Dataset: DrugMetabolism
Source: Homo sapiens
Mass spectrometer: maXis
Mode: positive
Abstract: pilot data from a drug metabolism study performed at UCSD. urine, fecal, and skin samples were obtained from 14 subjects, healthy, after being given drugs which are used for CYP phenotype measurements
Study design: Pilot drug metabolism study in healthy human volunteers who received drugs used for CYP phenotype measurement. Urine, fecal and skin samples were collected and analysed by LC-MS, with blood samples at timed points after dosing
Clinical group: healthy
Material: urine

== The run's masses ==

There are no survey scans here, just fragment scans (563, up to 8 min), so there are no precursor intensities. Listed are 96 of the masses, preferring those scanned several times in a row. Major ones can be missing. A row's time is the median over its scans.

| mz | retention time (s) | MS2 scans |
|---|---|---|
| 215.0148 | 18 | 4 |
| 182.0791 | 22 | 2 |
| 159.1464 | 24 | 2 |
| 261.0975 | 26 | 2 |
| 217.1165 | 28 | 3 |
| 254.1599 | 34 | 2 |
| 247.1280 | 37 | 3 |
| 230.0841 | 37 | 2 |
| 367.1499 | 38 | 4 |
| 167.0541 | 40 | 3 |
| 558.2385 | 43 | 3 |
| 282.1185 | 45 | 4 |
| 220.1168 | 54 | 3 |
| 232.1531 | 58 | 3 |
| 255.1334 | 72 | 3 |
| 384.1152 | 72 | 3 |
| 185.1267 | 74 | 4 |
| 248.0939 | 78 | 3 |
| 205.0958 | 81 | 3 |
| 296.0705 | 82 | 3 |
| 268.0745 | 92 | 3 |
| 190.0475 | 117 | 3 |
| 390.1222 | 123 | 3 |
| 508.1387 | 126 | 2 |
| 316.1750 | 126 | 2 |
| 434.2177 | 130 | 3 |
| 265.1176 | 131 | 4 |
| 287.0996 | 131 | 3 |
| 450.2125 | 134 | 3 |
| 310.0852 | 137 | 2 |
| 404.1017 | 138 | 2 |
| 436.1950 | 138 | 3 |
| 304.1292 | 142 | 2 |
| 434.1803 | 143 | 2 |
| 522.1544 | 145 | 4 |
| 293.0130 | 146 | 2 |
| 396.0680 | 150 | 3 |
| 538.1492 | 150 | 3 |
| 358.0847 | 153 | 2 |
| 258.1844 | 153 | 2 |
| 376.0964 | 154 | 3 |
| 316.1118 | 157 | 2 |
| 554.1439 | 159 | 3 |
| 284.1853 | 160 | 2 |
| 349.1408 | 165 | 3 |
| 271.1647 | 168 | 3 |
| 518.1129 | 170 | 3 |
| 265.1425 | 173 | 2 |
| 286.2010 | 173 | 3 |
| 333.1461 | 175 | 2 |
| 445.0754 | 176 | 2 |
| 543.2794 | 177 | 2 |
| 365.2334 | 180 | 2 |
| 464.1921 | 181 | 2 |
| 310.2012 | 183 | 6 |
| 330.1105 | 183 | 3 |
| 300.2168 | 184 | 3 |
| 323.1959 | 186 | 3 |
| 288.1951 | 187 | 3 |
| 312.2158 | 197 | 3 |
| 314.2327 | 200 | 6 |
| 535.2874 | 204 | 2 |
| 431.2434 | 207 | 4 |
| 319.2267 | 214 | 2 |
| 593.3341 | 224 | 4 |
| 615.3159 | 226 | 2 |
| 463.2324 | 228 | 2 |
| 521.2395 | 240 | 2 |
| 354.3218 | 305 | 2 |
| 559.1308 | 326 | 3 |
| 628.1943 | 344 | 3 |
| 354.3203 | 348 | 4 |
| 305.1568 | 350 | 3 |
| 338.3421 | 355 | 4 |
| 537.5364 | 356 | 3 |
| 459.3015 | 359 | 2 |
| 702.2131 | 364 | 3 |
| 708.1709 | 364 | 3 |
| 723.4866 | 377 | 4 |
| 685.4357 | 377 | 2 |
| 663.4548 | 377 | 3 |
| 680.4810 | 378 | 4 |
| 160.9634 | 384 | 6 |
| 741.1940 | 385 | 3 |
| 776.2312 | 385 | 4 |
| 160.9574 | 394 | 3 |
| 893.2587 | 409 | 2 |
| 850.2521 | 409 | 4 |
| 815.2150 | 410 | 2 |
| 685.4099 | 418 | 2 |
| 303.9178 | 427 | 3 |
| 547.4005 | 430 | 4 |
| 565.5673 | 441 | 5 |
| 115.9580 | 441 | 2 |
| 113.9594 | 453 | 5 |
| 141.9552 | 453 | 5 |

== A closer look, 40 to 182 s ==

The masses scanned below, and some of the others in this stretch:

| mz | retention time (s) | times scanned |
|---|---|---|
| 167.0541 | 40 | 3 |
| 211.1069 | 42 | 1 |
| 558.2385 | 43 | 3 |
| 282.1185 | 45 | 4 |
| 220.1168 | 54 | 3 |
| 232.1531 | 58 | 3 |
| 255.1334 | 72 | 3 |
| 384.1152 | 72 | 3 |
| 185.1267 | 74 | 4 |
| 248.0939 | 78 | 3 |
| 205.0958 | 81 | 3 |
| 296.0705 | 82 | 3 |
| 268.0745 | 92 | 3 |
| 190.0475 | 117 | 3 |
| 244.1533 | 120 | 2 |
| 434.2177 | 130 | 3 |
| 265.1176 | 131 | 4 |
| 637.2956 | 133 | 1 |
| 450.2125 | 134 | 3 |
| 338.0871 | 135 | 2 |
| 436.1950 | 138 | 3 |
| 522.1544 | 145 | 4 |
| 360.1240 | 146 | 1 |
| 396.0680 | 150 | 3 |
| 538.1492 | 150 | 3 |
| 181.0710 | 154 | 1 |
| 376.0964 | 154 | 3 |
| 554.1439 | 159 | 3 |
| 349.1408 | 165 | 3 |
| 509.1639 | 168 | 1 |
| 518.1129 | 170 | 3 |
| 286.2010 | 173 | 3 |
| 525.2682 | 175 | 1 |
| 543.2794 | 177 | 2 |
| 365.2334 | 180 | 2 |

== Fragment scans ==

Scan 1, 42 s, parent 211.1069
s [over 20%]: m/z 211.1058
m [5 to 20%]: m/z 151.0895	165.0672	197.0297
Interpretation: Ion formula probably C8H16N2NaO3+. This ion alone may not settle the call.

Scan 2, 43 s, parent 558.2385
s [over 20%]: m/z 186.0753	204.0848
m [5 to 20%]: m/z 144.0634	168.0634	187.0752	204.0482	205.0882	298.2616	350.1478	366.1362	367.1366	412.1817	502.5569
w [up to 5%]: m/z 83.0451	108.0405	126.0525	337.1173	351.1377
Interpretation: Likely formula C22H39NO15 ([M+H]+, ion C22H40NO15+). (p = 0.97). Class: Organooxygen compounds.
Peaks:
- 144.0634: C6H10NO3+
- 168.0634: C8H10NO3+
- 186.0753: C8H12NO4+
- 187.0752: C12H11O2+
- 204.0482: C7H10NO6+
- 204.0848: C8H14NO5+
- 366.1362: C14H24NO10+
- 412.1817: C16H30NO11+
Candidates for C22H39NO15 [M+H]+, with the chance of each:
- 8% CCOC1OC(CO)C(OC2OC(CO)C(O)C(O)C2O)C(OC2OC(C)C(O)C(O)C2O)C1NC(C)=O
- 6% CCOC1OC(CO)C(O)C(OC2OC(CO)C(O)C(O)C2OC2OC(C)C(O)C(O)C2O)C1NC(C)=O (in silico)
- 3% CCOC1OC(CO)C(O)C(OC2OC(CO)C(O)C(O)C2NC(C)=O)C1OC1OC(C)C(O)C(O)C1O (in silico)
- 83% not listed

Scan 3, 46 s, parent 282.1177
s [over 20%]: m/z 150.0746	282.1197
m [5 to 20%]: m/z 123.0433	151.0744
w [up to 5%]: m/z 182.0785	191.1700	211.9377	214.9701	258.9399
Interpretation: The ion is C11H16N5O4+. This scan alone may not settle the call. (p = 0.95).
Peaks:
- 123.0433: C7H7O2+
- 150.0746: C5H12NO4+
- 282.1197: C11H16N5O4+ (precursor)

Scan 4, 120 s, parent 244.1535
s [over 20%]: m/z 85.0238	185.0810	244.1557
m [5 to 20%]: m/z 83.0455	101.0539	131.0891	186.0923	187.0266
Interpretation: The ion is C12H22NO4+. (p = 1.00). Class: Fatty Acyls.
Peaks:
- 185.0810: C9H13O4+
- 244.1557: C12H22NO4+ (precursor)

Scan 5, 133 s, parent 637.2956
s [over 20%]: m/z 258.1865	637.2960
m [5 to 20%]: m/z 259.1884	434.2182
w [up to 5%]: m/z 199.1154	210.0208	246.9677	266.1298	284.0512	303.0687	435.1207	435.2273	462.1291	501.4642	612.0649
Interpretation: Likely formula C31H44N2O12 ([M+H]+, ion C31H45N2O12+). (p = 0.91). Class: Morphinans.
Peaks:
- 258.1865: C17H24NO+
- 434.2182: C23H32NO7+
- 435.2273: C19H35N2O9+
- 637.2960: C31H45N2O12+ (precursor)

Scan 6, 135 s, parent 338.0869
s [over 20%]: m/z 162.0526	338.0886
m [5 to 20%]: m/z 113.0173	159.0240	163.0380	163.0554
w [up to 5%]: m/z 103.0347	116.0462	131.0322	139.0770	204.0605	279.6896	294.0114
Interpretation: Ion formula probably C15H16NO8+. (p = 0.53).
Peaks:
- 131.0322: C5H7O4+
- 162.0526: C9H8NO2+
- 163.0380: C9H7O3+
- 338.0886: C15H16NO8+ (precursor)

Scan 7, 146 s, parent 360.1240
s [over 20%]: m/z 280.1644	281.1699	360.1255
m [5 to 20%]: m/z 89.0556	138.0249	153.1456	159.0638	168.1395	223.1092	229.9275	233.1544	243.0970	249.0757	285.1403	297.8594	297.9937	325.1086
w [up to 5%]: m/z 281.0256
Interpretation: Likely formula C17H23NO4S ([M+Na]+, ion C17H23NNaO4S+). (p = 0.91). Class: Morphinans. This ion alone may not settle the call.
Peaks:
- 159.0638: C7H11O4+
- 233.1544: C15H21O2+
- 243.0970: C13H16NaO3+
- 280.1644: C17H23NNaO+
- 360.1255: C17H23NNaO4S+ (precursor)

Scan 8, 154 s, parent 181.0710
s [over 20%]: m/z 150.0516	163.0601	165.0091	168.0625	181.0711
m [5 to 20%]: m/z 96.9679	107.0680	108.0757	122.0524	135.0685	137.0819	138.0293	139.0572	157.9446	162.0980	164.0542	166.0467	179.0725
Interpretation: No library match. Tentative formulas, best first: C7H9N4O2+, score 0.57. If right, neutral C7H8N4O2, [M+H]+. Assuming C7H9N4O2+: assigned ions: 163.0601 C7H7N4O+, 138.0293 C5H4N3O2+, 137.0819 C6H9N4+. Losses from the precursor: H2O to 163.0601, CO2 to 137.0819.

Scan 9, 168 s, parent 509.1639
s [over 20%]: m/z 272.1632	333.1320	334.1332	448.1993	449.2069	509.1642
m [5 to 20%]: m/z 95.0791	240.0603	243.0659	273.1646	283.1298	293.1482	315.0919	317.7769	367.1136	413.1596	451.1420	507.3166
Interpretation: Ion formula probably C22H30NaO12+. This spectrum alone may not be enough to confirm it. (p = 0.57).
Peaks:
- 243.0659: C14H11O4+
- 293.1482: C18H22NaO2+
- 315.0919: C10H19O11+
- 509.1642: C22H30NaO12+ (precursor)

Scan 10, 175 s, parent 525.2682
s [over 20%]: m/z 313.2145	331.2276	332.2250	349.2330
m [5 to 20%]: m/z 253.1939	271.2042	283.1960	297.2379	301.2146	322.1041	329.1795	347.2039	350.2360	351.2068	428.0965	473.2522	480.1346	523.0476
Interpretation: Ion formula probably C27H41O10+. (p = 0.80).
Peaks:
- 253.1939: C19H25+
- 271.2042: C19H27O+
- 301.2146: C20H29O2+
- 313.2145: C21H29O2+
- 329.1795: C13H29O9+
- 331.2276: C21H31O3+
- 347.2039: C17H31O7+
- 349.2330: C21H33O4+
Candidates, with the chance of each:
- 6% CC12CC(=O)C3C(CCC4CC(OC5OC(C(=O)O)C(O)C(O)C5O)CCC43C)C1CCC2C(=O)CO as [M+H]+
- 4% Cortolone-3-glucuronide, CC12CC(OC3OC(C(=O)O)C(O)C(O)C3O)CCC1CCC1C2C(=O)CC2(C)C1CCC2(O)C(O)CO as [M+H-H2O]+
- 90% not listed

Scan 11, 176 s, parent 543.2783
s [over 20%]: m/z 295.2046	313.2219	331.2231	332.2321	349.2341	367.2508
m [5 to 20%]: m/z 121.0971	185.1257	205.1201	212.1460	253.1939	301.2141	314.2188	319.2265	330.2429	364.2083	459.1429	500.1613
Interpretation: The ion is C27H43O11+. (p = 0.92).
Peaks:
- 205.1201: C13H17O2+
- 253.1939: C19H25+
- 295.2046: C21H27O+
- 301.2141: C20H29O2+
- 319.2265: C20H31O3+
- 331.2231: C21H31O3+
- 349.2341: C21H33O4+
Candidates for C27H42O11 [M+H]+, with the chance of each:
- 14% Cortolone-3-glucuronide, CC12CC(OC3OC(C(=O)O)C(O)C(O)C3O)CCC1CCC1C2C(=O)CC2(C)C1CCC2(O)C(O)CO
- 86% not listed

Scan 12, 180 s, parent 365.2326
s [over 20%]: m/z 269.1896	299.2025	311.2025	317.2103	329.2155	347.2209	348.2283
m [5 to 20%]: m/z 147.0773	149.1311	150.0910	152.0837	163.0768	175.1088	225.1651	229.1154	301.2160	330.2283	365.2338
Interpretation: The ion is C21H33O5+. (p = 0.99).
Peaks:
- 149.1311: C11H17+
- 269.1896: C19H25O+
- 301.2160: C20H29O2+
- 311.2025: C21H27O2+
- 317.2103: C20H29O3+
- 347.2209: C21H31O4+
- 365.2338: C21H33O5+ (precursor)
Candidates for C21H32O5 [M+H]+, with the chance of each:
- 10% Tetrahydrocortisone, CC12CCC(O)CC1CCC1C2C(=O)CC2(C)C1CCC2(O)C(=O)CO
- 9% 5beta-dihydrocortisol, CC12CCC(=O)CC1CCC1C2C(O)CC2(C)C1CCC2(O)C(=O)CO
- 7% 18-Hydroxy-11-dehydrotetrahydrocorticosterone, CC12CCC(O)CC1CCC1C2C(=O)CC2(CO)C(C(=O)CO)CCC12
- 74% not listed

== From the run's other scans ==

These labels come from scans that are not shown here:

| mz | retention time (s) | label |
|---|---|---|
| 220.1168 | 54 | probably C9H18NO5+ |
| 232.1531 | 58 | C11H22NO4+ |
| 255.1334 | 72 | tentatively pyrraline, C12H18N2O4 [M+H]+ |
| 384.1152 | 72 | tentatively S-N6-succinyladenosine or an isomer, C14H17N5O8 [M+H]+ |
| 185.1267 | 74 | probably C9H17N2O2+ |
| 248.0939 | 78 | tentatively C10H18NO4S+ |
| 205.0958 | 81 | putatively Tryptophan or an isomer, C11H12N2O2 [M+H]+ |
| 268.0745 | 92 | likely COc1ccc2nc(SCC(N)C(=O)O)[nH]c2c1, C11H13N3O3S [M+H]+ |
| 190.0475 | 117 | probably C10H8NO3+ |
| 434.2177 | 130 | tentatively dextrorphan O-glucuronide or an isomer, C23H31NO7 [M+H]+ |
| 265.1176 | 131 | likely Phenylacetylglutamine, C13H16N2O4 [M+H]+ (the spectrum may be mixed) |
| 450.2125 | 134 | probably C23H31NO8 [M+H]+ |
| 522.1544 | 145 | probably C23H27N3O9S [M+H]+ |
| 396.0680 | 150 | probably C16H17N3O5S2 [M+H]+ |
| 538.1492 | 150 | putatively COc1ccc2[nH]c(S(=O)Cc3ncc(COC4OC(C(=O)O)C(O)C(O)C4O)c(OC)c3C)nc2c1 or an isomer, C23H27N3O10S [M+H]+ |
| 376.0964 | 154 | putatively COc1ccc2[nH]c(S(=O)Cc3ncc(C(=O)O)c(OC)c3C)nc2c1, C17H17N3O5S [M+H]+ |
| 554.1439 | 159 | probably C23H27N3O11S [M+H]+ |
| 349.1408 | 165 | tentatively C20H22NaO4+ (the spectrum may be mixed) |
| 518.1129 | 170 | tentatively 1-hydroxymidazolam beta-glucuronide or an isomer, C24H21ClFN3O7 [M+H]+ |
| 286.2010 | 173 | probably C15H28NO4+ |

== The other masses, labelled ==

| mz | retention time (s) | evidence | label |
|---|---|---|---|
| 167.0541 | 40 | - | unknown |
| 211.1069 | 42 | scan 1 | tentatively C8H16N2NaO3+ |
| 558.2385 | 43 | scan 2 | probably C22H39NO15 [M+H]+ |
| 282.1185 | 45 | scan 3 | probably C11H16N5O4+ |
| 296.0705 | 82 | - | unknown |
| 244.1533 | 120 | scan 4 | C12H22NO4+ |
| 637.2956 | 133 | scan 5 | probably C31H44N2O12 [M+H]+ |
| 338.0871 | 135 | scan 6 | tentatively C15H16NO8+ |
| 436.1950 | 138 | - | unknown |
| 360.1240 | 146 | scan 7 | probably C17H23NO4S [M+Na]+ |
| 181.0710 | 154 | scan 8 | unknown |
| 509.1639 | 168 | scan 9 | tentatively C22H30NaO12+ |
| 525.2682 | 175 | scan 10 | tentatively C27H41O10+ |
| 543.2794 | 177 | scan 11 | C27H43O11+ |
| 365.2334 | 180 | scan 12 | C21H33O5+ |